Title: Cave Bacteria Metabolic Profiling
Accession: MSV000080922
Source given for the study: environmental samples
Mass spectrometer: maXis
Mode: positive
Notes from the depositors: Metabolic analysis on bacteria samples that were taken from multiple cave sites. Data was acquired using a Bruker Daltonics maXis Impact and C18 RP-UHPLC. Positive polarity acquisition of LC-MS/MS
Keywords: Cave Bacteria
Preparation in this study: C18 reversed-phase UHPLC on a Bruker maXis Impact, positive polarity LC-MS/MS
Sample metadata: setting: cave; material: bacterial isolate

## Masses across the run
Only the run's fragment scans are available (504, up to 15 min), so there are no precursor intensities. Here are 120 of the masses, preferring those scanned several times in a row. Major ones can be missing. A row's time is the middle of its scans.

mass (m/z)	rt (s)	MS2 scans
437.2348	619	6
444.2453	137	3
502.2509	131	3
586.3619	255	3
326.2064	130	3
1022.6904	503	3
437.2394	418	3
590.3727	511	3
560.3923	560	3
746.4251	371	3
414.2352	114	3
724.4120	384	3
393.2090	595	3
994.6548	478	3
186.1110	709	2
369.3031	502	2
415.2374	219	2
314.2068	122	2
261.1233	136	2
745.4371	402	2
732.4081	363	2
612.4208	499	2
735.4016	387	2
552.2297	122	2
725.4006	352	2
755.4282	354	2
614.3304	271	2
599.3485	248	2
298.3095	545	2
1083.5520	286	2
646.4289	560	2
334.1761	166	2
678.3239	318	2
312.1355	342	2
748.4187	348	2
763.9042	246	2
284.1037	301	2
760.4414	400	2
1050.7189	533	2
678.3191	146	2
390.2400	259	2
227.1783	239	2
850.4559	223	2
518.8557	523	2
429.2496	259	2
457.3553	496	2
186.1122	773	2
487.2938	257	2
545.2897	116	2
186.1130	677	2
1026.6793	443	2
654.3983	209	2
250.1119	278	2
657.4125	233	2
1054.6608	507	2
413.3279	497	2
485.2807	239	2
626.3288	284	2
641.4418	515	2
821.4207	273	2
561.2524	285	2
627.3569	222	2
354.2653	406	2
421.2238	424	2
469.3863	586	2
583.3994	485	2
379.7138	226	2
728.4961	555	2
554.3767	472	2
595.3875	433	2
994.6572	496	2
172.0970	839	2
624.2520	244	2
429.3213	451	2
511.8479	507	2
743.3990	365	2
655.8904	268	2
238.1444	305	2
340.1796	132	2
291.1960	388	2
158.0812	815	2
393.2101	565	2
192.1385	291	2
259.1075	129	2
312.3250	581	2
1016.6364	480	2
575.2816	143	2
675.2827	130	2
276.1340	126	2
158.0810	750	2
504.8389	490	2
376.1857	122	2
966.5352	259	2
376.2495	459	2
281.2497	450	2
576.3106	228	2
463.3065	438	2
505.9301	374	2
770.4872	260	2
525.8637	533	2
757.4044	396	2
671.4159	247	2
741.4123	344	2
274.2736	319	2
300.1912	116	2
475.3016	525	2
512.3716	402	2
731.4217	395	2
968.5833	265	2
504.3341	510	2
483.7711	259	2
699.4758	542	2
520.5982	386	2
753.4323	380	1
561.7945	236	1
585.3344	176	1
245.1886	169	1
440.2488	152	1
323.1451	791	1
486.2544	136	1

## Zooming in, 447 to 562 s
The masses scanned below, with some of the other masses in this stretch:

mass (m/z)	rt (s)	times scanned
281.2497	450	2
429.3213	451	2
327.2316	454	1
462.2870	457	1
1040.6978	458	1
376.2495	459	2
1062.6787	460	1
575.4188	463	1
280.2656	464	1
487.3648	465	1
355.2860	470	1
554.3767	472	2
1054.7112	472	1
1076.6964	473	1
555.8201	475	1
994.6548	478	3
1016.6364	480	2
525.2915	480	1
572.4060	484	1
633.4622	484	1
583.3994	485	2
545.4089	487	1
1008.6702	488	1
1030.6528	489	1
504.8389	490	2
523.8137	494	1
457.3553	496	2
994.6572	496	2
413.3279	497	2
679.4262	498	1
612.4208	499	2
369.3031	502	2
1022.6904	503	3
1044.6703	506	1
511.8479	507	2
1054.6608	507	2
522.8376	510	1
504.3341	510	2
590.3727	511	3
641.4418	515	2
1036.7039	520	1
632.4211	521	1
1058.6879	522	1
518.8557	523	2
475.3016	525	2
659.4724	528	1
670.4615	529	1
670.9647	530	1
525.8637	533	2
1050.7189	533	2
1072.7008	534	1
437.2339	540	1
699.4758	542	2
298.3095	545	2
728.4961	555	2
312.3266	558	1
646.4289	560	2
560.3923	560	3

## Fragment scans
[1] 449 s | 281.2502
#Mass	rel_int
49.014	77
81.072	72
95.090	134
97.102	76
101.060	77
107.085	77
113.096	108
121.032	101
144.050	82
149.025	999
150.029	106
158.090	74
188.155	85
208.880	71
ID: Best ion formula, uncertain: C18H33O2+. A better scan would help confirm this. Some main peaks are unassigned, so the spectrum may be mixed.

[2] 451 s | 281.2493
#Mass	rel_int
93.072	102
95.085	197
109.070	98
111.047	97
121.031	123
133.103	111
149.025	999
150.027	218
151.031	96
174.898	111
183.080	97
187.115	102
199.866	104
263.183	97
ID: Best ion formula, uncertain: C18H33O2+. A better scan would help confirm this. Some main peaks are unassigned, so the spectrum may be mixed.

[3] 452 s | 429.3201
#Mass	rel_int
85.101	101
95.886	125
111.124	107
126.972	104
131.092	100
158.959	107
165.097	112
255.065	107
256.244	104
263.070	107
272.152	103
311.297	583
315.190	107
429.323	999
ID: Fragments with one fitting formula: 85.101 C6H13+.

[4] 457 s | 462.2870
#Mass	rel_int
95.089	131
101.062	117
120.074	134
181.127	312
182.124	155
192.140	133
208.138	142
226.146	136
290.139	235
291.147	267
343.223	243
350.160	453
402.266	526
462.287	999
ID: Neutral losses: C2H4O2 to 402.266. Fragments with one fitting formula: 101.062 C5H9O2+.

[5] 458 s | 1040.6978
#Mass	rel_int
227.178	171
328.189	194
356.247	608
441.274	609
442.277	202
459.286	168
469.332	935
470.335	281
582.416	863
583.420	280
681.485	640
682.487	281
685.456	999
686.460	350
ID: [M+H]+ of C52H93N7O14; a weak lead is CC(C)CCCCCCCCC(O)CC(=O)NC(CCC(=O)O)C(=O)NC(CC(C)C)C(=O)NC(CC(C)C)C(=O)NC(C(=O)NC(CC(=O)O)C(=O)NC(CC(C)C)C(=O)NC(CC(C)C)C(=O)O)C(C)C or something close to it. Estimated probability 0.50.
Ranked candidates for C52H93N7O14 [M+H]+: CC(C)CCCCCCCCC(O)CC(=O)NC(CCC(=O)O)C(=O)NC(CC(C)C)C(=O)NC(CC(C)C)C(=O)NC(C(=O)NC(CC(=O)O)C(=O)NC(CC(C)C)C(=O)NC(CC(C)C)C(=O)O)C(C)C (0.10); Gageostatin A, CCC(C)CCCCCCCC(O)CC(=O)NC(CCC(=O)O)C(=O)NC(CC(C)C)C(=O)NC(CC(C)C)C(=O)NC(C(=O)NC(CC(=O)O)C(=O)NC(CC(C)C)C(=O)NC(CC(C)C)C(=O)O)C(C)C (0.08); CCCCCCCCCCCC(O)CC(=O)NC(CCC(=O)O)C(=O)NC(CC(C)C)C(=O)NC(CC(C)C)C(=O)NC(C(=O)NC(CC(=O)O)C(=O)NC(CC(C)C)C(=O)NC(CC(C)C)C(=O)O)C(C)C (0.07); other (0.75)

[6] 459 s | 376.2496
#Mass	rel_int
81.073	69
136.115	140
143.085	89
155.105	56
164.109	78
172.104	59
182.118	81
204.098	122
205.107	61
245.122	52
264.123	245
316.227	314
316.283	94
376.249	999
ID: Best ion formula, uncertain: C22H34NO4+.

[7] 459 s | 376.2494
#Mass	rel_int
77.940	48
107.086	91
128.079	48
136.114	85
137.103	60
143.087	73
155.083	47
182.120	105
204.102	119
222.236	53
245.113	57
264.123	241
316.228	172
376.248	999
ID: Best ion formula, uncertain: C22H34NO4+.

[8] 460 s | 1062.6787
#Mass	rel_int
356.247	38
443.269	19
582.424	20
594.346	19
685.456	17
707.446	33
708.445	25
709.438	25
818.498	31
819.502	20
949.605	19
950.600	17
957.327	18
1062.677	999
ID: Elutes with scan 5, and together they fit one molecule, C52H93N7O14, as [M+H]+ there and [M+Na]+ here. The ion is then C52H93N7NaO14+.

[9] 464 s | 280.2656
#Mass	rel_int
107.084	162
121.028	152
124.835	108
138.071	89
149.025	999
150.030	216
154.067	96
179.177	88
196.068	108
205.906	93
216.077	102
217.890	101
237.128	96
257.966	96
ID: No annotation.

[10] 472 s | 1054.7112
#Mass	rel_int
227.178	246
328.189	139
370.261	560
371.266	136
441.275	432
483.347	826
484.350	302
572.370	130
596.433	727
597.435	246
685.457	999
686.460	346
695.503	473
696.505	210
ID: Ion C53H96N7O14+, likely [M+H]+ of C53H95N7O14; structure open. Estimated probability 0.97. Likely class: Carboxylic acids and derivatives.
Ranked candidates for C53H95N7O14 [M+H]+: Gageostatin B, CCC(C)CC(C)CCCCCC(O)CC(=O)NC(CCC(=O)O)C(=O)NC(CC(C)C)C(=O)NC(CC(C)C)C(=O)NC(C(=O)NC(CC(=O)O)C(=O)NC(CC(C)C)C(=O)NC(CC(C)C)C(=O)O)C(C)C (0.10); CCC(C)CCCCCCCCC(O)CC(=O)NC(CCC(=O)O)C(=O)NC(CC(C)C)C(=O)NC(CC(C)C)C(=O)NC(C(=O)NC(CC(=O)O)C(=O)NC(CC(C)C)C(=O)NC(CC(C)C)C(=O)O)C(C)C (0.09); CC(C)CCCCCCCCCC(O)CC(=O)NC(CCC(=O)O)C(=O)NC(CC(C)C)C(=O)NC(CC(C)C)C(=O)NC(C(=O)NC(CC(=O)O)C(=O)NC(CC(C)C)C(=O)NC(CC(C)C)C(=O)O)C(C)C (0.08); other (0.73)

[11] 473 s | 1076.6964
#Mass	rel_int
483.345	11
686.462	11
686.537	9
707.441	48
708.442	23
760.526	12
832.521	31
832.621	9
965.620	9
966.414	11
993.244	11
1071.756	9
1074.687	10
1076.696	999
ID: Elutes with scan 10, and together they fit one molecule, C53H95N7O14, as [M+H]+ there and [M+Na]+ here. [M+Na]+ of C53H95N7O14; a weak lead is CCC(C)CCCCCCCCC(O)CC(=O)NC(CCC(=O)O)C(=O)NC(CC(C)C)C(=O)NC(CC(C)C)C(=O)NC(C(=O)NC(CC(=O)O)C(=O)NC(CC(C)C)C(=O)NC(CC(C)C)C(=O)O)C(C)C or something close to it. Estimated probability 0.51. Likely class: Carboxylic acids and derivatives. This ion alone may not settle the call.

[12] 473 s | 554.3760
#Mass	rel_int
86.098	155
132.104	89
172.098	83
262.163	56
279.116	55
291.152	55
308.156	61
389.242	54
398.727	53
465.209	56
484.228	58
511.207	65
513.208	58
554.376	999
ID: Fragments with one fitting formula: 86.098 C5H12N+. Often a marker: 86.098 (leucine or isoleucine immonium); isomers are possible.

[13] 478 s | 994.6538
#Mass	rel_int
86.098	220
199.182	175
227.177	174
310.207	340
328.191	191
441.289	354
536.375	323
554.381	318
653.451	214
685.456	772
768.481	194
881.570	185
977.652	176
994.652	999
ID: Fragments with one fitting formula: 86.098 C5H12N+. Often a marker: 86.098 (leucine or isoleucine immonium); isomers are possible.

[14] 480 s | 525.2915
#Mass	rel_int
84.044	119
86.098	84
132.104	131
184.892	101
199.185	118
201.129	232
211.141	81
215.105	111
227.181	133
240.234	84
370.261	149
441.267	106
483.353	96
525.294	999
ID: Fragments with one fitting formula: 132.104 C6H14NO2+, 86.098 C5H12N+. Often a marker: 86.098 (leucine or isoleucine immonium); isomers are possible.

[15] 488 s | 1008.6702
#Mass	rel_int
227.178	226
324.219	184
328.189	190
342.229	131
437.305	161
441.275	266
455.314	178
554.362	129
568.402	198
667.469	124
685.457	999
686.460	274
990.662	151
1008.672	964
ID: [M+H]+ of C51H89N7O13; probably Surfactin A, CC(C)CCCCCCCC1CC(=O)NC(CCC(=O)O)C(=O)NC(CC(C)C)C(=O)NC(CC(C)C)C(=O)NC(C(C)C)C(=O)NC(CC(=O)O)C(=O)NC(CC(C)C)C(=O)NC(CC(C)C)C(=O)O1 or a near isomer. Estimated probability 0.86.
Ranked candidates for C51H89N7O13 [M+H]+: Surfactin A, CC(C)CCCCCCCC1CC(=O)NC(CCC(=O)O)C(=O)NC(CC(C)C)C(=O)NC(CC(C)C)C(=O)NC(C(C)C)C(=O)NC(CC(=O)O)C(=O)NC(CC(C)C)C(=O)NC(CC(C)C)C(=O)O1 (0.13); CCC(C)CCCCCCC1CC(=O)NC(CCC(=O)O)C(=O)NC(CC(C)C)C(=O)NC(CC(C)C)C(=O)NC(C(C)C)C(=O)NC(CC(=O)O)C(=O)NC(CC(C)C)C(=O)NC(CC(C)C)C(=O)O1 (0.07); CCC(C)C1NC(=O)C(CC(C)C)NC(=O)C(CC(=O)O)NC(=O)C(C(C)C)NC(=O)C(CC(C)C)NC(=O)C(CC(C)C)NC(=O)C(CCC(=O)O)NC(=O)CC(CCCCCCCC(C)C)OC1=O (0.05); other (0.75)

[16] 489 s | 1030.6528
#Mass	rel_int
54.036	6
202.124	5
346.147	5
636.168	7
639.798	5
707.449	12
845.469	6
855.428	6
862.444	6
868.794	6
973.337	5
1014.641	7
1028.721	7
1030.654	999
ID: Elutes with scan 15, and the two masses fit one molecule, C51H89N7O13, as [M+H]+ there and [M+Na]+ here. [M+Na]+ of C51H89N7O13; probably Surfactin A, CC(C)CCCCCCCC1CC(=O)NC(CCC(=O)O)C(=O)NC(CC(C)C)C(=O)NC(CC(C)C)C(=O)NC(C(C)C)C(=O)NC(CC(=O)O)C(=O)NC(CC(C)C)C(=O)NC(CC(C)C)C(=O)O1 or a near isomer. This ion alone may not settle the call. Estimated probability 0.82.
Peak assignments: m/z 54.036 C3H4N+; m/z 202.124 C13H16NO+; m/z 862.444 C39H65N7NaO13+; m/z 1030.654 precursor

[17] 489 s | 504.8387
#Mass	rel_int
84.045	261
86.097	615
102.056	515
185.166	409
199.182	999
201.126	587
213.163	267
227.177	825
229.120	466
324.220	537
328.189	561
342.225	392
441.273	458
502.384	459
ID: Fragments with one fitting formula: 102.056 C4H8NO2+, 86.097 C5H12N+. Often a marker: 86.097 (leucine or isoleucine immonium); isomers are possible.

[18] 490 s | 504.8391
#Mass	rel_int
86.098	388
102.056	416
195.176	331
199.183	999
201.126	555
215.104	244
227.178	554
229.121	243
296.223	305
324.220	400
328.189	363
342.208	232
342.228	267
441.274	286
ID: Fragments with one fitting formula: 102.056 C4H8NO2+, 86.098 C5H12N+. Often a marker: 86.098 (leucine or isoleucine immonium); isomers are possible.

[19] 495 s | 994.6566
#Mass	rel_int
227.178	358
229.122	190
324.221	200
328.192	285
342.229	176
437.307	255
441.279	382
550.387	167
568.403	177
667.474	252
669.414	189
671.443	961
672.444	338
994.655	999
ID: Unknown.

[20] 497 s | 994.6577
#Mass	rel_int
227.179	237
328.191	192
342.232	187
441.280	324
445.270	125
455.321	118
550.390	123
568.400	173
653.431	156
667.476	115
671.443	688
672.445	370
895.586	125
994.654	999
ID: Unknown.

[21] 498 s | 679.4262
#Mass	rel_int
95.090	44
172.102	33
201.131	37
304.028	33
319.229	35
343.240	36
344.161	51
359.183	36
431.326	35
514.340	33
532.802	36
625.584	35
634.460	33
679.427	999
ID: Best ion formula, uncertain: C39H60NaO8+. This ion alone may not settle the call.

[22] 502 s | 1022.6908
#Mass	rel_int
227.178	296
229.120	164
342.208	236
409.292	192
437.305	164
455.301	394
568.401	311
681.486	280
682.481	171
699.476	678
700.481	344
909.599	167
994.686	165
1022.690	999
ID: Unknown.

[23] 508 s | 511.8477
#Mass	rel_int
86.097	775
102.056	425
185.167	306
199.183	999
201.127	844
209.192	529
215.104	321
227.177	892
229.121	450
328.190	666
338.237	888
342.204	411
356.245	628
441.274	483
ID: Fragments with one fitting formula: 102.056 C4H8NO2+, 86.097 C5H12N+. Often a marker: 86.097 (leucine or isoleucine immonium); isomers are possible.

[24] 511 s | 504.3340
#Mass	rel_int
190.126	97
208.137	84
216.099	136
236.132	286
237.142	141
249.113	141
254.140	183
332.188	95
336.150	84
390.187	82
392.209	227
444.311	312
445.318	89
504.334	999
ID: Ion C27H47NNaO6+, likely [M+Na]+ of C27H47NO6; structure open. A better scan would help confirm this. Estimated probability 0.77.
Peak assignments: m/z 216.099 C11H15NNaO2+; m/z 254.140 C13H20NO4+; m/z 390.187 C19H29NNaO6+; m/z 392.209 C19H31NNaO6+; m/z 504.334 precursor

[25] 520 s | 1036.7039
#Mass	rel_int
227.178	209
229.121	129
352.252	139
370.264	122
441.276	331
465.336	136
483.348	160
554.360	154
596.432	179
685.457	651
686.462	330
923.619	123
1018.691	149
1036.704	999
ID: Ion C53H94N7O13+, likely [M+H]+ of C53H93N7O13; structure open. Estimated probability 0.96.
Ranked candidates for C53H93N7O13 [M+H]+: Surfactin C, CC(C)CCCCCCCCCC1CC(O)=NC(CCC(=O)O)C(O)=NC(CC(C)C)C(O)=NC(CC(C)C)C(O)=NC(C(C)C)C(O)=NC(CC(=O)O)C(O)=NC(CC(C)C)C(O)=NC(CC(C)C)C(=O)O1 (0.11); CCCCCCCCCCCCC1CC(=O)NC(CCC(=O)O)C(=O)NC(CC(C)C)C(=O)NC(CC(C)C)C(=O)NC(C(C)C)C(=O)NC(CC(=O)O)C(=O)NC(CC(C)C)C(=O)NC(CC(C)C)C(=O)O1 (0.11); CCC(C)CCCCCCCCC1CC(O)=NC(CCC(=O)O)C(O)=NC(CC(C)C)C(O)=NC(CC(C)C)C(O)=NC(C(C)C)C(O)=NC(CC(=O)O)C(O)=NC(CC(C)C)C(O)=NC(CC(C)C)C(=O)O1 (0.06); CC(C)CCCCCCCCCCC1OC(=O)C(CC(C)C)NC(=O)C(CC(C)C)NC(=O)C(CC(=O)O)NC(=O)C(C(C)C)NC(=O)C(CC(C)C)NC(=O)C(CC(C)C)NC(=O)C(CCC(=O)O)NC1=O (0.04); other (0.68)
Peak assignments: m/z 1018.691 C53H92N7O12+ (H2O lost)

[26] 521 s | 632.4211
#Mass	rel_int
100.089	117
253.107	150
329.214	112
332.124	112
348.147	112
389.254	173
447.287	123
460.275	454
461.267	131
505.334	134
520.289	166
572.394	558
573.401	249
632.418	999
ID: Best ion formula, uncertain: C34H59NNaO8+. A better scan would help confirm this. Estimated probability 0.70.
Peak assignments: m/z 520.289 C26H43NNaO8+; m/z 572.394 C32H55NNaO6+ (C2H4O2 lost); m/z 632.418 precursor

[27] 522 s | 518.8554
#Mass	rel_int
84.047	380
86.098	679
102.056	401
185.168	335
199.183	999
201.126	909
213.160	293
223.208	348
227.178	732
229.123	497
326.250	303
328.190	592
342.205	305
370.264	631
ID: Fragments with one fitting formula: 102.056 C4H8NO2+, 86.098 C5H12N+. Often a marker: 86.098 (leucine or isoleucine immonium); isomers are possible.

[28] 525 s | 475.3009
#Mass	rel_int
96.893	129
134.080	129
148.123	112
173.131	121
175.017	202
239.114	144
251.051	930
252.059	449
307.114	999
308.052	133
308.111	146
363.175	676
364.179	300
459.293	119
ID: Best ion formula, uncertain: C28H44O4P+. A better scan would help confirm this.

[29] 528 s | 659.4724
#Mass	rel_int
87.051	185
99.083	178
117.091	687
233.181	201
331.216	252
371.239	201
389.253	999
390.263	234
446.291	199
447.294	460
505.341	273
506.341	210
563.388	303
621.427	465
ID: No confident match or formula.

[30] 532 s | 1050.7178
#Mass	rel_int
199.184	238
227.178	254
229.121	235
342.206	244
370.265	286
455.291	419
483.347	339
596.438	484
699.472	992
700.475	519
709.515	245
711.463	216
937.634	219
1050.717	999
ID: Best ion formula, uncertain: C54H96N7O13+. This spectrum alone may not be enough to confirm it. Estimated probability 0.58.
Peak assignments: m/z 370.265 C14H36N5O6+; m/z 1050.717 precursor

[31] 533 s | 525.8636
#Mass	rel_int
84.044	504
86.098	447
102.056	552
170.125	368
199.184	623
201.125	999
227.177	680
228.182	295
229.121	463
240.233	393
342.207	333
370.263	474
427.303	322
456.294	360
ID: Fragments with one fitting formula: 102.056 C4H8NO2+, 86.098 C5H12N+. Often a marker: 86.098 (leucine or isoleucine immonium); isomers are possible.

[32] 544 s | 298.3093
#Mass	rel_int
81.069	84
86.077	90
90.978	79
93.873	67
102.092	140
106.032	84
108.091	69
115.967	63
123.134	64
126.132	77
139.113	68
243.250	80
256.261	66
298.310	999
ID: Best ion formula, uncertain: C19H40NO+.

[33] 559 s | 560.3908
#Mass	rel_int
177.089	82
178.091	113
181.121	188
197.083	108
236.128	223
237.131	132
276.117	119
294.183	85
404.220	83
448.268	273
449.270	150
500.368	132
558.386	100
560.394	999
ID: Best ion formula, uncertain: C31H55NNaO6+. A better scan would help confirm this. Estimated probability 0.69.
Peak assignments: m/z 177.089 C9H14NaO2+; m/z 237.131 C10H21O6+; m/z 448.268 C23H39NNaO6+; m/z 500.368 C29H51NNaO4+ (C2H4O2 lost); m/z 560.394 precursor

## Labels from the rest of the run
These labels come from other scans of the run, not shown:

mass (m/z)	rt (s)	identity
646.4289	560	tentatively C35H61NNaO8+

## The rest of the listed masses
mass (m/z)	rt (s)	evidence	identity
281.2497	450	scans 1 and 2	tentatively C18H33O2+ (the spectrum may be mixed)
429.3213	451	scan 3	unknown
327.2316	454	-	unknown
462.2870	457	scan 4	unknown
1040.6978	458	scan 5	tentatively CC(C)CCCCCCCCC(O)CC(=O)NC(CCC(=O)O)C(=O)NC(CC(C)C)C(=O)NC(CC(C)C)C(=O)NC(C(=O)NC(CC(=O)O)C(=O)NC(CC(C)C)C(=O)NC(CC(C)C)C(=O)O)C(C)C or an isomer, C52H93N7O14 [M+H]+
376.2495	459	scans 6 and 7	tentatively C22H34NO4+
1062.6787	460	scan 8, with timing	probably [M+Na]+ of the molecule that gives 1040.6978 (C52H93N7O14)
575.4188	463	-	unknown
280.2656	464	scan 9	unknown
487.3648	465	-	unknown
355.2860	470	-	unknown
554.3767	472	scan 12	unknown
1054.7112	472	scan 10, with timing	probably [M+H]+ of the molecule that gives 1076.6964 (C53H95N7O14)
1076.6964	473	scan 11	tentatively CCC(C)CCCCCCCCC(O)CC(=O)NC(CCC(=O)O)C(=O)NC(CC(C)C)C(=O)NC(CC(C)C)C(=O)NC(C(=O)NC(CC(=O)O)C(=O)NC(CC(C)C)C(=O)NC(CC(C)C)C(=O)O)C(C)C or an isomer, C53H95N7O14 [M+Na]+
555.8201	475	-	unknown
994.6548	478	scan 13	unknown
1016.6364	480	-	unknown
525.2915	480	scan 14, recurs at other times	unknown (perhaps background, or a peak's tail)
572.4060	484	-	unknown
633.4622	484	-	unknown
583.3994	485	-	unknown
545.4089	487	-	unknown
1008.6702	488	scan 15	likely Surfactin A or an isomer, C51H89N7O13 [M+H]+
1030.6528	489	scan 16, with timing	probably [M+Na]+ of the molecule that gives 1008.6702 (likely Surfactin A or an isomer)
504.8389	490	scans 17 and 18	unknown
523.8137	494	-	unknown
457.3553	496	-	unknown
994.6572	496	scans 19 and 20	unknown
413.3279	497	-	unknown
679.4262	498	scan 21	tentatively C39H60NaO8+
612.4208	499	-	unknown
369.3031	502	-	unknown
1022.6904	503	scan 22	unknown
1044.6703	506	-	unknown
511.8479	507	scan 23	unknown
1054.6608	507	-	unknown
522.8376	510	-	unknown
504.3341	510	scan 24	probably C27H47NO6 [M+Na]+
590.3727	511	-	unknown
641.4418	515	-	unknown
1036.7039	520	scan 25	probably C53H93N7O13 [M+H]+
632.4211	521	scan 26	tentatively C34H59NNaO8+
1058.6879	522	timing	probably [M+Na]+ of the molecule that gives 1036.7039 (C53H93N7O13)
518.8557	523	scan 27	unknown
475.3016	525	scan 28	tentatively C28H44O4P+
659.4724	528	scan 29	unknown
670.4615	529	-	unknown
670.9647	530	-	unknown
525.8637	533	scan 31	unknown
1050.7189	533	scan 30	tentatively C54H96N7O13+
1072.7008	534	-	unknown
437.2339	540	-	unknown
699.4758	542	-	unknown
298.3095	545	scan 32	tentatively C19H40NO+
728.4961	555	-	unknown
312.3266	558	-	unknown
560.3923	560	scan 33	tentatively C31H55NNaO6+

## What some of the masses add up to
- At 458 s, 2 masses probably come from one molecule, tentatively CC(C)CCCCCCCCC(O)CC(=O)NC(CCC(=O)O)C(=O)NC(CC(C)C)C(=O)NC(CC(C)C)C(=O)NC(C(=O)NC(CC(=O)O)C(=O)NC(CC(C)C)C(=O)NC(CC(C)C)C(=O)O)C(C)C or an isomer (C52H93N7O14): 1040.6978 [M+H]+ and 1062.6787 [M+Na]+.
- At 473 s, 2 masses probably come from one molecule, tentatively CCC(C)CCCCCCCCC(O)CC(=O)NC(CCC(=O)O)C(=O)NC(CC(C)C)C(=O)NC(CC(C)C)C(=O)NC(C(=O)NC(CC(=O)O)C(=O)NC(CC(C)C)C(=O)NC(CC(C)C)C(=O)O)C(C)C or an isomer (C53H95N7O14): 1076.6964 [M+Na]+ and 1054.7112 [M+H]+.
- At 488 s, 2 masses probably come from one molecule, likely Surfactin A or an isomer (C51H89N7O13): 1008.6702 [M+H]+ and 1030.6528 [M+Na]+.
- At 520 s, 2 masses probably come from one molecule, C53H93N7O13: 1036.7039 [M+H]+ and 1058.6879 [M+Na]+.